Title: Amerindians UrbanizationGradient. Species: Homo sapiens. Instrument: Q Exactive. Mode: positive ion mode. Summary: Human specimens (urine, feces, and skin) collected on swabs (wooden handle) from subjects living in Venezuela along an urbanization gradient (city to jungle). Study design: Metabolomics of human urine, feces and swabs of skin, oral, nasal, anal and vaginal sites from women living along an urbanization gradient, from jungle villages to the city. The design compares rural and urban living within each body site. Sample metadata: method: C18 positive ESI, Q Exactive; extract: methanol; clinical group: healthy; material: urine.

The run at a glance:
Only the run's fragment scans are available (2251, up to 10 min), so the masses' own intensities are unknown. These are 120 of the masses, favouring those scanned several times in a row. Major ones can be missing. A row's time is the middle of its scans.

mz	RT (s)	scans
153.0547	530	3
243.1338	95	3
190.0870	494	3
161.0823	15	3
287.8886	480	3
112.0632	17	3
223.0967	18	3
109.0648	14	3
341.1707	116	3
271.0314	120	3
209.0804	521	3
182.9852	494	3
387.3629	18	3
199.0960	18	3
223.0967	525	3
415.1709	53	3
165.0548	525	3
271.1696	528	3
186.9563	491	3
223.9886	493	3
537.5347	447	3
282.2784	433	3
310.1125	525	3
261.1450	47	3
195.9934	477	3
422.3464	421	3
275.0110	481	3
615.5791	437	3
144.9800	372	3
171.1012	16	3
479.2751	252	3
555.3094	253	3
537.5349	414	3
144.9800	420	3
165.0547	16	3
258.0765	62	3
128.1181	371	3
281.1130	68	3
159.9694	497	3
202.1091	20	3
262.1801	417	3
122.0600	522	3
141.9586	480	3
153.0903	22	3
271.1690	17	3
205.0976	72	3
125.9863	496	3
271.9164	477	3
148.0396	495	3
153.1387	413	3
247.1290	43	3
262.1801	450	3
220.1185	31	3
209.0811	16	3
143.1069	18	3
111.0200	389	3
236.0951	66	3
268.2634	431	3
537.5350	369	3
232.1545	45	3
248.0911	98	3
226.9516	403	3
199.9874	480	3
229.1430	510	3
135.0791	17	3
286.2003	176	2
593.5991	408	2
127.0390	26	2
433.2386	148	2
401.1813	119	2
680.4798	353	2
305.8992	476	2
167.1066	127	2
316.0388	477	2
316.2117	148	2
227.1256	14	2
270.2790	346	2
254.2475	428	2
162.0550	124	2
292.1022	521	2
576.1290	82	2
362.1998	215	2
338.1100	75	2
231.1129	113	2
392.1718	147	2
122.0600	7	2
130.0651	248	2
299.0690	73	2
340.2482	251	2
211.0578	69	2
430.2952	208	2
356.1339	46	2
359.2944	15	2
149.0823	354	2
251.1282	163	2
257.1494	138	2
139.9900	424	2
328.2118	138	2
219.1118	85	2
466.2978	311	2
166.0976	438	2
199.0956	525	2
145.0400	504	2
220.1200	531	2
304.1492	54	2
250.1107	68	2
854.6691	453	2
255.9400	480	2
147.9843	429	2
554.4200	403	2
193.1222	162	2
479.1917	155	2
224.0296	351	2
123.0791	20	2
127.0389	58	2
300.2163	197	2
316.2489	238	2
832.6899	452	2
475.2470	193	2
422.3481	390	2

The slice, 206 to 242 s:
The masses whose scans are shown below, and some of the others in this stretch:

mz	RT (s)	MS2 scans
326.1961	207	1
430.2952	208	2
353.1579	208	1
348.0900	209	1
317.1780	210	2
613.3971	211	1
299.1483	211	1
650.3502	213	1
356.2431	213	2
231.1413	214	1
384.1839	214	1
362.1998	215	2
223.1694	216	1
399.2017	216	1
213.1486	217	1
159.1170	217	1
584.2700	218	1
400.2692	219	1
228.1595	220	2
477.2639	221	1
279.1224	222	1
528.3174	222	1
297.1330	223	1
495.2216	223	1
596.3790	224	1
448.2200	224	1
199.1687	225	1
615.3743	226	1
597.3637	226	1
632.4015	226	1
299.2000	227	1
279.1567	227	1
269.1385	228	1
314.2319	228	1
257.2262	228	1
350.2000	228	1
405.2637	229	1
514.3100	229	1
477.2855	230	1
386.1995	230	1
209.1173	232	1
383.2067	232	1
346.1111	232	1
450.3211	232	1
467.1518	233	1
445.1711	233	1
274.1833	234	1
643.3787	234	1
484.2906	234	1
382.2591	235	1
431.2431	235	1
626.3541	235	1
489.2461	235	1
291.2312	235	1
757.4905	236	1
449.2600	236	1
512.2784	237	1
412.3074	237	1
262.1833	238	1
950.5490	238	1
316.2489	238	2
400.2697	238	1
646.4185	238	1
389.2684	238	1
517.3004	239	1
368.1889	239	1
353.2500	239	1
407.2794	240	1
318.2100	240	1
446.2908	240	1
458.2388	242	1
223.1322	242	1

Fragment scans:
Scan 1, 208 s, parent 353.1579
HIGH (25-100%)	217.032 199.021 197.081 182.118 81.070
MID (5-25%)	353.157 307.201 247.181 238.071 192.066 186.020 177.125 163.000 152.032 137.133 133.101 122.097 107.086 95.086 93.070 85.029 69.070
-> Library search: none. Formula: undetermined. Fragments with one fitting formula: 137.133 C10H17+, 133.101 C10H13+, 122.097 C8H12N+, 107.086 C8H11+, 95.086 C7H11+, 93.070 C7H9+, 85.029 C4H5O2+, 81.070 C6H9+, 69.070 C5H9+.

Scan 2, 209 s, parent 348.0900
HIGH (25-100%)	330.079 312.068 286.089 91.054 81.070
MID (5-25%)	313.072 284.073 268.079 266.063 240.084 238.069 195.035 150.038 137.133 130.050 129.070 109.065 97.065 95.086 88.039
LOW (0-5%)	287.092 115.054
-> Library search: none. Tentative formulas, best first: C11H19NNaO10+ 0.57; C17H18NO5S+ 0.42. The first would be C11H19NO10 as [M+Na]+. Under C11H19NNaO10+: peaks explained: 330.079 C11H17NNaO9+, 286.089 C10H17NNaO7+, 284.073 C10H15NNaO7+, 268.079 C10H15NNaO6+, 240.084 C9H15NNaO5+, 238.069 C9H13NNaO5+, 130.050 C5H8NO3+, 129.070 C10H9+, 115.054 C9H7+, 109.065 C7H9O+, 97.065 C6H9O+, 95.086 C7H11+, 91.054 C7H7+, 88.039 C3H6NO2+, 81.070 C6H9+. Neutral losses: H2O to 330.079, 2 H2O to 312.068, CH2O2 + H2O to 284.073.

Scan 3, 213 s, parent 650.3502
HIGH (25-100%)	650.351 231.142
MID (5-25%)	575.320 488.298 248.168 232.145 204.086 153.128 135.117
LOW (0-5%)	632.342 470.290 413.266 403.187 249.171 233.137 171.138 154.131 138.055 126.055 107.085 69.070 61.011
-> The ion is C32H53NNaO11+. Another ion of the same compound would help confirm this.

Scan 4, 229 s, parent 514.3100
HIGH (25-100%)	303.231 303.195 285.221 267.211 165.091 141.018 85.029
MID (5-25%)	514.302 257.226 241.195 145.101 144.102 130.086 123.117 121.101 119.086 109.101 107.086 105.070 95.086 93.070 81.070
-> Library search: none. Formula: undetermined. Fragments with one fitting formula: 145.101 C11H13+, 144.102 C7H14NO2+, 130.086 C6H12NO2+, 123.117 C9H15+, 121.101 C9H13+, 119.086 C9H11+, 109.101 C8H13+, 107.086 C8H11+, 105.070 C8H9+, 95.086 C7H11+, 93.070 C7H9+, 85.029 C4H5O2+, 81.070 C6H9+.

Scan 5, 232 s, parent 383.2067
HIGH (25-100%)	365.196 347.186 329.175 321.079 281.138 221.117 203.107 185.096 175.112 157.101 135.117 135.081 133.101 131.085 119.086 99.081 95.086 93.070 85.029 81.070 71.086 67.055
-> The ion is C20H31O7+. Estimated probability 0.92.
Assigned peaks: 67.055 C5H7+; 71.086 C5H11+; 81.070 C6H9+; 85.029 C4H5O2+; 93.070 C7H9+; 95.086 C7H11+; 99.081 C6H11O+; 119.086 C9H11+; 131.085 C10H11+; 133.101 C10H13+; 135.081 C9H11O+; 135.117 C10H15+; 157.101 C12H13+; 175.112 C12H15O+; 185.096 C13H13O+; 203.107 C13H15O2+; 221.117 C13H17O3+; 281.138 C15H21O5+; 329.175 C20H25O4+; 347.186 C20H27O5+; 365.196 C20H29O6+

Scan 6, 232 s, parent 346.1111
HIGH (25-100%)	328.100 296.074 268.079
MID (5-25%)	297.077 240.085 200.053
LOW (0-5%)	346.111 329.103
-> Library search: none. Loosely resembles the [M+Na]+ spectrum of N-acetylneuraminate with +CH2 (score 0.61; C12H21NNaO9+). Tentative formulas, best first: C12H21NNaO9+ 0.62; C18H20NO4S+ 0.38. The first would be C12H21NO9 as [M+Na]+. Under C12H21NNaO9+: assigned product ions: 328.100 C12H19NNaO8+, 268.079 C10H15NNaO6+, 240.085 C9H15NNaO5+, 200.053 C6H11NNaO5+. Neutral losses: H2O to 328.100, C6H10O4 to 200.053.

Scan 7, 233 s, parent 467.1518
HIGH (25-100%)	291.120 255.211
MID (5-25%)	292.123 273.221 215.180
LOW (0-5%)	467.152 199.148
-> Ion C20H28NaO11+, likely [M+Na]+ of C20H28O11; structure open. A better scan would help confirm this. Estimated probability 0.80.
Candidates for C20H28O11 [M+Na]+, with the chance of each: CC12CCC(C(=O)OC3OC(C(=O)O)C(O)C(O)C3O)C(CCC(=O)O)C1CCC2=O 13%; not listed 87%
Assigned peaks: 199.148 C15H19+; 215.180 C16H23+; 291.120 C14H20NaO5+; 467.152 C20H28NaO11+ precursor

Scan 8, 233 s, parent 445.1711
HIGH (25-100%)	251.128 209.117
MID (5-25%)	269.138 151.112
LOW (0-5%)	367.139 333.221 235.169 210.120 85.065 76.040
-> Elutes with scan 7, and together they fit one molecule, C20H28O11, as [M+Na]+ there and [M+H]+ here. So this ion is probably C20H29O11+.
Candidates for C20H28O11 [M+H]+, with the chance of each: CCCCCc1oc(CCC(=O)OC2OC(C(=O)O)C(O)C(O)C2O)c(C(=O)O)c1C (in silico) 11%; not listed 89%
Assigned peaks: 151.112 C10H15O+; 209.117 C12H17O3+; 251.128 C14H19O4+; 269.138 C14H21O5+

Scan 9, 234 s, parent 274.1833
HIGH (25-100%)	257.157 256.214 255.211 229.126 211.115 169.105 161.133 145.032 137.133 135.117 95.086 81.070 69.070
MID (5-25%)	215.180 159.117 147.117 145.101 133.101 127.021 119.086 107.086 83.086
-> The ion is C14H28NO2S+. Estimated probability 0.93.
Assigned peaks: 69.070 C5H9+; 81.070 C6H9+; 83.086 C6H11+; 95.086 C7H11+; 107.086 C8H11+; 119.086 C9H11+; 127.021 C6H7OS+; 133.101 C10H13+; 135.117 C10H15+; 137.133 C10H17+; 145.032 C6H9O2S+; 145.101 C11H13+; 147.117 C11H15+; 159.117 C12H15+; 161.133 C12H17+; 169.105 C10H17S+; 211.115 C12H19OS+; 229.126 C12H21O2S+; 257.157 C14H25O2S+

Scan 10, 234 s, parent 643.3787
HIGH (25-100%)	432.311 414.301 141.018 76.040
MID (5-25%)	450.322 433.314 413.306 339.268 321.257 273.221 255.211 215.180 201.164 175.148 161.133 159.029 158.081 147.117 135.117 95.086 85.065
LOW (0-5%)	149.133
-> Tentatively Glycochenodeoxycholic acid 3-glucuronide, CC(CCC(=O)NCC(=O)O)C1CCC2C3C(O)CC4CC(OC5OC(C(=O)O)C(O)C(O)C5O)CCC4(C)C3CCC12C or a related isomer (C32H51NO11, [M+NH4]+). Estimated probability 0.52. Likely class: Steroids and steroid derivatives.
Candidates for C32H51NO11 [M+NH4]+, with the chance of each: Glycochenodeoxycholic acid 3-glucuronide, CC(CCC(=O)NCC(=O)O)C1CCC2C3C(O)CC4CC(OC5OC(C(=O)O)C(O)C(O)C5O)CCC4(C)C3CCC12C 33%; not listed 67%
Assigned peaks: 76.040 C2H6NO2+; 85.065 C5H9O+; 95.086 C7H11+; 135.117 C10H15+; 141.018 C6H5O4+; 147.117 C11H15+; 149.133 C11H17+; 158.081 C7H12NO3+; 159.029 C6H7O5+; 161.133 C12H17+; 175.148 C13H19+; 201.164 C15H21+; 215.180 C16H23+; 255.211 C19H27+; 273.221 C19H29O+; 321.257 C24H33+; 339.268 C24H35O+; 413.306 C27H41O3+; 414.301 C26H40NO3+; 432.311 C26H42NO4+; 450.322 C26H44NO5+

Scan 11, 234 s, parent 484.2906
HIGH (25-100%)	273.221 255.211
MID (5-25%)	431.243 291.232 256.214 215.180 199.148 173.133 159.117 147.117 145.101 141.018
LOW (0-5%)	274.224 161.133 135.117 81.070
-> Likely Androsterone glucuronide, CC12CCC3C(CCC4CC(OC5OC(C(=O)O)C(O)C(O)C5O)CCC43C)C1CCC2=O or a close isomer (C25H38O8, [M+NH4]+). Estimated probability 0.75. Likely class: Steroids and steroid derivatives.
Assigned peaks: 135.117 C10H15+; 141.018 C6H5O4+; 145.101 C11H13+; 147.117 C11H15+; 159.117 C12H15+; 173.133 C13H17+; 199.148 C15H19+; 215.180 C16H23+; 255.211 C19H27+; 273.221 C19H29O+; 291.232 C19H31O2+; 431.243 C25H35O6+

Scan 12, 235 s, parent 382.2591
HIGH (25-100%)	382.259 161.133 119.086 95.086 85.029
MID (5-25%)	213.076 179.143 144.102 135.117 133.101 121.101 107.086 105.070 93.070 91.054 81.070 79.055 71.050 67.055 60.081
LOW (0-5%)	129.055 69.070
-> Fragments are those of a acylcarnitine. Mass fits CAR 14:3;O, C21H35NO5, as [M+H]+.
Assigned peaks: 60.081 C3H10N+; 67.055 C5H7+; 69.070 C5H9+; 71.050 C4H7O+; 79.055 C6H7+; 81.070 C6H9+; 85.029 C4H5O2+; 91.054 C7H7+; 93.070 C7H9+; 95.086 C7H11+; 105.070 C8H9+; 107.086 C8H11+; 119.086 C9H11+; 121.101 C9H13+; 129.055 C6H9O3+; 133.101 C10H13+; 135.117 C10H15+; 144.102 C7H14NO2+; 161.133 C12H17+; 179.143 C12H19O+; 213.076 C10H13O5+; 382.259 C21H36NO5+ precursor

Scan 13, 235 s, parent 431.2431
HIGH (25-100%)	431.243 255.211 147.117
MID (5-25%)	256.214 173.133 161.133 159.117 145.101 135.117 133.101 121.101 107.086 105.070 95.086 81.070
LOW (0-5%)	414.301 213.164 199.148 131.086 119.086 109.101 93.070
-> Elutes with scan 11, and the two masses fit one molecule, C25H38O8, as [M+NH4]+ there and [M+H-2H2O]+ here. Likely Androsterone glucuronide, CC12CCC3C(CCC4CC(OC5OC(C(=O)O)C(O)C(O)C5O)CCC43C)C1CCC2=O or a close isomer (C25H38O8, [M+H-2H2O]+). Estimated probability 0.82.
Assigned peaks: 81.070 C6H9+; 95.086 C7H11+; 105.070 C8H9+; 107.086 C8H11+; 109.101 C8H13+; 119.086 C9H11+; 121.101 C9H13+; 133.101 C10H13+; 135.117 C10H15+; 145.101 C11H13+; 147.117 C11H15+; 159.117 C12H15+; 161.133 C12H17+; 173.133 C13H17+; 199.148 C15H19+; 213.164 C16H21+; 255.211 C19H27+; 431.243 C25H35O6+ precursor

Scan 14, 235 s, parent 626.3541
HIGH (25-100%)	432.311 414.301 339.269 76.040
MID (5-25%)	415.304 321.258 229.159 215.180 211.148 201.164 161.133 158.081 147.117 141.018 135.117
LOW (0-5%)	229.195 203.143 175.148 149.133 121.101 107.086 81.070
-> Appears at about the same time as scan 10, and together they fit one molecule, C32H51NO11, as [M+NH4]+ there and [M+H]+ here. So this ion is probably C32H52NO11+.
Candidates for C32H51NO11 [M+H]+, with the chance of each: Glycochenodeoxycholic acid 3-glucuronide, CC(CCC(=O)NCC(=O)O)C1CCC2C3C(O)CC4CC(OC5OC(C(=O)O)C(O)C(O)C5O)CCC4(C)C3CCC12C 17%; CC(CCC(=O)NCC(=O)O)C1CCC2C3CCC4CC(OC5OC(C(=O)O)C(O)C(O)C5O)CCC4(C)C3CC(O)C12C (in silico) 12%; not listed 71%
Assigned peaks: 76.040 C2H6NO2+; 81.070 C6H9+; 107.086 C8H11+; 121.101 C9H13+; 135.117 C10H15+; 141.018 C6H5O4+; 147.117 C11H15+; 149.133 C11H17+; 158.081 C7H12NO3+; 161.133 C12H17+; 175.148 C13H19+; 201.164 C15H21+; 211.148 C16H19+; 215.180 C16H23+; 229.159 C16H21O+; 321.258 C24H33+; 339.269 C24H35O+; 414.301 C26H40NO3+; 432.311 C26H42NO4+

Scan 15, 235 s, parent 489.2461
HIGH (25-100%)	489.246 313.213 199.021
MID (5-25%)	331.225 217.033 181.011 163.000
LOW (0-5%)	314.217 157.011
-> Appears at about the same time as scan 11, and together they fit one molecule, C25H38O8, as [M+NH4]+ there and [M+Na]+ here. Likely Androsterone glucuronide, CC12CCC3C(CCC4CC(OC5OC(C(=O)O)C(O)C(O)C5O)CCC43C)C1CCC2=O or a close isomer (C25H38O8, [M+Na]+). Estimated probability 0.90. Likely class: Steroids and steroid derivatives.
Assigned peaks: 157.011 C4H6NaO5+; 163.000 C6H4NaO4+; 181.011 C6H6NaO5+; 199.021 C6H8NaO6+; 217.033 C6H10NaO7+; 313.213 C19H30NaO2+; 331.225 C19H32NaO3+; 489.246 C25H38NaO8+ precursor

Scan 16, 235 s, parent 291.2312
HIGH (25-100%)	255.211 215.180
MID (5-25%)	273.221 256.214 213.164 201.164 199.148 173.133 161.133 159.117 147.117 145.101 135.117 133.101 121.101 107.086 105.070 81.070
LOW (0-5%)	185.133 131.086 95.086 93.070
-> The ion is C19H31O2+. Estimated probability 1.00. Likely class: Steroids and steroid derivatives.
Assigned peaks: 81.070 C6H9+; 93.070 C7H9+; 95.086 C7H11+; 105.070 C8H9+; 107.086 C8H11+; 121.101 C9H13+; 131.086 C10H11+; 133.101 C10H13+; 135.117 C10H15+; 145.101 C11H13+; 147.117 C11H15+; 159.117 C12H15+; 161.133 C12H17+; 173.133 C13H17+; 201.164 C15H21+; 213.164 C16H21+; 215.180 C16H23+; 255.211 C19H27+; 273.221 C19H29O+

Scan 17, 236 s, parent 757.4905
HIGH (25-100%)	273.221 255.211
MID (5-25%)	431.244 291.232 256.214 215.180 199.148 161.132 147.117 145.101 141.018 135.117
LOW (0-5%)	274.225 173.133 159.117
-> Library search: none. Tentative formulas, best first: C44H69O10+ 0.19. Fragments with one fitting formula: 161.132 C12H17+, 147.117 C11H15+, 145.101 C11H13+, 135.117 C10H15+.

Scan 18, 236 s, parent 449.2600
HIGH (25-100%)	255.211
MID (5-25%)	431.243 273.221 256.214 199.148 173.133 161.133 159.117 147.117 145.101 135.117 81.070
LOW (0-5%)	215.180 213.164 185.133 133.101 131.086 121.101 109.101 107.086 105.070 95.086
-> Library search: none. Formula: undetermined. Fragments with one fitting formula: 173.133 C13H17+, 161.133 C12H17+, 159.117 C12H15+, 147.117 C11H15+, 145.101 C11H13+, 135.117 C10H15+, 81.070 C6H9+.

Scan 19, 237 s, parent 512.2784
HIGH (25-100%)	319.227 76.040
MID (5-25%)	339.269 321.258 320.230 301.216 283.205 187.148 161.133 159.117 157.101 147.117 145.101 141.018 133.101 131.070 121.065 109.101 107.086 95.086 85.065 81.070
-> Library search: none. Tentative formulas, best first: C33H38NO4+ 0.46; C25H42N3O6S+ 0.14. Fragments with one fitting formula: 161.133 C12H17+, 159.117 C12H15+, 157.101 C12H13+, 147.117 C11H15+, 145.101 C11H13+, 133.101 C10H13+, 131.070 C6H11O3+, 121.065 C8H9O+, 109.101 C8H13+, 107.086 C8H11+, 95.086 C7H11+, 85.065 C5H9O+, 81.070 C6H9+, 76.040 C2H6NO2+.

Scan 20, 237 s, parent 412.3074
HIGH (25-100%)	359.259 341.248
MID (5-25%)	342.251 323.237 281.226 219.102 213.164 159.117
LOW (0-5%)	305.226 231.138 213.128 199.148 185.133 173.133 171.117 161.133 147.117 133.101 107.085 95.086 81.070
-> Tentatively Norcholic acid, CC(CC(=O)O)C1CCC2C3C(O)CC4CC(O)CCC4(C)C3CC(O)C12C (C23H38O5, [M+NH4]+). Estimated probability 0.53. Likely class: Steroids and steroid derivatives.
Candidates for C23H38O5 [M+NH4]+, with the chance of each: Norcholic acid, CC(CC(=O)O)C1CCC2C3C(O)CC4CC(O)CCC4(C)C3CC(O)C12C 53%; CC(CCC(=O)O)C1CCC2C1C(O)CC1C2C(O)CC2CC(O)CCC21C 8%; CC(CCC(=O)O)C1CCC2C3C(O)CC4CC(O)CCC4C3CC(O)C12C 5%; Noravicholic acid, CC(CC(=O)O)C1C(O)CC2C3C(O)CC4CC(O)CCC4(C)C3CCC21C 4%; CC(CCC(=O)O)C1C(O)CC2C1CCC1C2C(O)CC2CC(O)CCC21C 4%; not listed 26%
Assigned peaks: 159.117 C12H15+; 161.133 C12H17+; 213.128 C15H17O+; 213.164 C16H21+; 219.102 C13H15O3+; 281.226 C21H29+; 323.237 C23H31O+; 341.248 C23H33O2+; 359.259 C23H35O3+

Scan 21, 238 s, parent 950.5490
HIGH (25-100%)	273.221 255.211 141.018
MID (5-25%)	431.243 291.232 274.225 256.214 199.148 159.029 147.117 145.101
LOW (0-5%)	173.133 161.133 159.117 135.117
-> Elutes with scan 11, and together they fit one molecule, C25H38O8, as [M+NH4]+ there and [2M+NH4]+ here. Tentatively Androsterone glucuronide, CC12CCC3C(CCC4CC(OC5OC(C(=O)O)C(O)C(O)C5O)CCC43C)C1CCC2=O or a related isomer (C25H38O8, [2M+NH4]+). Estimated probability 0.64. Likely class: Steroids and steroid derivatives. Another ion of the same compound would help confirm this.
Assigned peaks: 141.018 C6H5O4+; 145.101 C11H13+; 147.117 C11H15+; 159.029 C6H7O5+; 159.117 C12H15+; 161.133 C12H17+; 199.148 C15H19+; 255.211 C19H27+; 273.221 C19H29O+; 291.232 C19H31O2+; 431.243 C25H35O6+

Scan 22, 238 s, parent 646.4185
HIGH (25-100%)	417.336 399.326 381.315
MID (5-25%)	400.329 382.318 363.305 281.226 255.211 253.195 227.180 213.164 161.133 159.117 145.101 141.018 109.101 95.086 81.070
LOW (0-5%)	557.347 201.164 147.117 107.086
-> Ion C33H60NO11+, likely [M+NH4]+ of C33H56O11; structure open.

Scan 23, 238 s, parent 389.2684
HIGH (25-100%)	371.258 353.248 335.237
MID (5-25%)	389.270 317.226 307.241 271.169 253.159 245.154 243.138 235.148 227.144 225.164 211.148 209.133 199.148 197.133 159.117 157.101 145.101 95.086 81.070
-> The ion is C24H37O4+. Estimated probability 1.00. Likely class: Steroids and steroid derivatives.
Assigned peaks: 81.070 C6H9+; 95.086 C7H11+; 145.101 C11H13+; 157.101 C12H13+; 159.117 C12H15+; 197.133 C15H17+; 199.148 C15H19+; 209.133 C16H17+; 211.148 C16H19+; 225.164 C17H21+; 227.144 C16H19O+; 243.138 C16H19O2+; 245.154 C16H21O2+; 271.169 C18H23O2+; 307.241 C23H31+; 317.226 C24H29+; 335.237 C24H31O+; 353.248 C24H33O2+; 371.258 C24H35O3+; 389.270 C24H37O4+ precursor

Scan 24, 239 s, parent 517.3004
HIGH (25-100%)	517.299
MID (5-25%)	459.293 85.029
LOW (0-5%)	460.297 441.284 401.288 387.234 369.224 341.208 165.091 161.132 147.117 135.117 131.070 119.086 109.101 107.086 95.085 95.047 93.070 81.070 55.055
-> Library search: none. Formula: undetermined. Fragments with one fitting formula: 161.132 C12H17+, 147.117 C11H15+, 135.117 C10H15+, 131.070 C6H11O3+, 109.101 C8H13+, 107.086 C8H11+, 95.085 C7H11+, 93.070 C7H9+, 85.029 C4H5O2+, 81.070 C6H9+, 55.055 C4H7+.

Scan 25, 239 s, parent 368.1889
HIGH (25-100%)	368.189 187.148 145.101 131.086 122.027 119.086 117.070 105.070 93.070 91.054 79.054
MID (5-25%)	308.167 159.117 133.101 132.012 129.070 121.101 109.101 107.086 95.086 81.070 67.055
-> Ion C19H30NO4S+, likely [M+H]+ of C19H29NO4S; structure open. Estimated probability 0.81.
Assigned peaks: 67.055 C5H7+; 79.054 C6H7+; 81.070 C6H9+; 91.054 C7H7+; 93.070 C7H9+; 95.086 C7H11+; 105.070 C8H9+; 107.086 C8H11+; 109.101 C8H13+; 117.070 C9H9+; 119.086 C9H11+; 121.101 C9H13+; 122.027 C3H8NO2S+; 129.070 C10H9+; 131.086 C10H11+; 132.012 C4H6NO2S+; 133.101 C10H13+; 145.101 C11H13+; 159.117 C12H15+; 187.148 C14H19+; 308.167 C17H26NO2S+; 368.189 C19H30NO4S+ precursor

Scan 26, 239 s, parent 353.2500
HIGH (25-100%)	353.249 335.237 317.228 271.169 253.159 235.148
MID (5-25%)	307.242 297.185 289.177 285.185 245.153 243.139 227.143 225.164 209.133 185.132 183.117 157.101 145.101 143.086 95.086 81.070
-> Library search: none. Formula: undetermined. Fragments with one fitting formula: 145.101 C11H13+, 143.086 C11H11+, 95.086 C7H11+, 81.070 C6H9+.

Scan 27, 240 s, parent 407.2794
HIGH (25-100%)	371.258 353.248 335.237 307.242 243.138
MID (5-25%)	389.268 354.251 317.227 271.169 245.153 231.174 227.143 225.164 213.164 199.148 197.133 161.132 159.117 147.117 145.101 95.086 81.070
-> Putatively 3-alpha-7-beta-12-keto (C24H38O5, [M+H]+): CC(CCC(=O)O)C1CCC2C3C(O)CC4CC(O)CCC4(C)C3CC(=O)C12C.
Assigned peaks: 81.070 C6H9+; 95.086 C7H11+; 145.101 C11H13+; 147.117 C11H15+; 159.117 C12H15+; 161.132 C12H17+; 197.133 C15H17+; 199.148 C15H19+; 213.164 C16H21+; 231.174 C16H23O+; 245.153 C16H21O2+; 307.242 C23H31+; 317.227 C24H29+; 335.237 C24H31O+; 353.248 C24H33O2+; 371.258 C24H35O3+; 389.268 C24H37O4+

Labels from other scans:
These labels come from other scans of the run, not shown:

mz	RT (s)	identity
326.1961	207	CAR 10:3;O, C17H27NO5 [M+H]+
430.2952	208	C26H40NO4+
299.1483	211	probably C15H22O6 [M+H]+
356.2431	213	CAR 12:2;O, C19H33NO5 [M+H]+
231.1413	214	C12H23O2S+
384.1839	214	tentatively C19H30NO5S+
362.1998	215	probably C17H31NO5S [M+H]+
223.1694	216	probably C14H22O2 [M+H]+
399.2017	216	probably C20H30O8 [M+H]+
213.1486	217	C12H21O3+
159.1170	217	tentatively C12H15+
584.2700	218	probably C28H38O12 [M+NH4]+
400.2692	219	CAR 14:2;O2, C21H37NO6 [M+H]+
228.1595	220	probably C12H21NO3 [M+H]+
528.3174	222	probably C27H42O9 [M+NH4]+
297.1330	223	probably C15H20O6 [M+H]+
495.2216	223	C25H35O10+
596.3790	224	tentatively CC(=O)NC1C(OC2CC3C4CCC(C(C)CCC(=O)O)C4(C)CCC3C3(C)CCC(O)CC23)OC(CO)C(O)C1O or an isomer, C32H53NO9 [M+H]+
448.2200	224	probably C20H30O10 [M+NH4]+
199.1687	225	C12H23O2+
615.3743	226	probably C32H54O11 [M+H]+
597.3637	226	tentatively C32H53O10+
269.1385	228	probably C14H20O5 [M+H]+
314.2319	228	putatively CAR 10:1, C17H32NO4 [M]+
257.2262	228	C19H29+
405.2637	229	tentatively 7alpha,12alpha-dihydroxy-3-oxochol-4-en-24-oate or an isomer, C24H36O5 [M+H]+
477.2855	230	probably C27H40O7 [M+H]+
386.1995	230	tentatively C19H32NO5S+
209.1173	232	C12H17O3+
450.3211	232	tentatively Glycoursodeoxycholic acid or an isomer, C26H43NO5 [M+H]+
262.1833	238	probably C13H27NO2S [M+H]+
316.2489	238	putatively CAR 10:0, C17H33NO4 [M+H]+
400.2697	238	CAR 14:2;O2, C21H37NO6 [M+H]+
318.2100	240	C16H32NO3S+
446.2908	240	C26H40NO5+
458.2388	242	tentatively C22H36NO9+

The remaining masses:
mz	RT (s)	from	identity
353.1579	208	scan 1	unknown
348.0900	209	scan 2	unknown
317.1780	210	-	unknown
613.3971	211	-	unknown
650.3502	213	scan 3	probably C32H53NNaO11+
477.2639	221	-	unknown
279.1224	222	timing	probably [M+H-H2O]+ of the molecule that gives 297.1330 (C15H20O6)
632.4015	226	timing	probably [M+NH4]+ of the molecule that gives 615.3743 (C32H54O11)
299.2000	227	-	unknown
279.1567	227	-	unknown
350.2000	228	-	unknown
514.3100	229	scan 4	unknown
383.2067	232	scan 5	C20H31O7+
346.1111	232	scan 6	unknown
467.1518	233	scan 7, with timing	probably [M+Na]+ of the molecule that gives 445.1711 (C20H28O11)
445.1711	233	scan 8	probably C20H28O11 [M+H]+
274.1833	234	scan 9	C14H28NO2S+
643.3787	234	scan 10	tentatively Glycochenodeoxycholic acid 3-glucuronide or an isomer, C32H51NO11 [M+NH4]+
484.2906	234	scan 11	likely Androsterone glucuronide or an isomer, C25H38O8 [M+NH4]+
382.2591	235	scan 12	CAR 14:3;O, C21H35NO5 [M+H]+
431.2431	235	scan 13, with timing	probably [M+H-2H2O]+ of the molecule that gives 484.2906 (likely Androsterone glucuronide or an isomer)
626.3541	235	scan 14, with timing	probably [M+H]+ of the molecule that gives 643.3787 (tentatively Glycochenodeoxycholic acid 3-glucuronide or an isomer)
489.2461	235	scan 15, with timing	probably [M+Na]+ of the molecule that gives 484.2906 (likely Androsterone glucuronide or an isomer)
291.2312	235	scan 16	C19H31O2+
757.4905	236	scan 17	unknown
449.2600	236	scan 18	unknown
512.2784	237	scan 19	unknown
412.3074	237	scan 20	tentatively Norcholic acid, C23H38O5 [M+NH4]+
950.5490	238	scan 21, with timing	probably [2M+NH4]+ of the molecule that gives 484.2906 (likely Androsterone glucuronide or an isomer)
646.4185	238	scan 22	probably C33H56O11 [M+NH4]+
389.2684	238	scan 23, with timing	probably [M+H-H2O]+ of the molecule that gives 407.2794 (putatively 3-alpha-7-beta-12-keto)
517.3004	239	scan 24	unknown
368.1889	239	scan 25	probably C19H29NO4S [M+H]+
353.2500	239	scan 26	unknown
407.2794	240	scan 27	putatively 3-alpha-7-beta-12-keto, C24H38O5 [M+H]+
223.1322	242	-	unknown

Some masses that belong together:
- At 223 s, 2 masses probably come from one molecule, C15H20O6: 297.1330 [M+H]+ and 279.1224 [M+H-H2O]+.
- At 226 s, 2 masses probably come from one molecule, C32H54O11: 615.3743 [M+H]+ and 632.4015 [M+NH4]+.
- At 233 s, 2 masses probably come from one molecule, C20H28O11: 445.1711 [M+H]+ and 467.1518 [M+Na]+.
- At 234 s, 2 masses probably come from one molecule, tentatively Glycochenodeoxycholic acid 3-glucuronide or an isomer (C32H51NO11): 643.3787 [M+NH4]+ and 626.3541 [M+H]+.
- At 234 s, 4 masses probably come from one molecule, likely Androsterone glucuronide or an isomer (C25H38O8): 484.2906 [M+NH4]+, 489.2461 [M+Na]+, 431.2431 [M+H-2H2O]+ and 950.5490 [2M+NH4]+.
- At 240 s, 2 masses probably come from one molecule, putatively 3-alpha-7-beta-12-keto (C24H38O5): 407.2794 [M+H]+ and 389.2684 [M+H-H2O]+.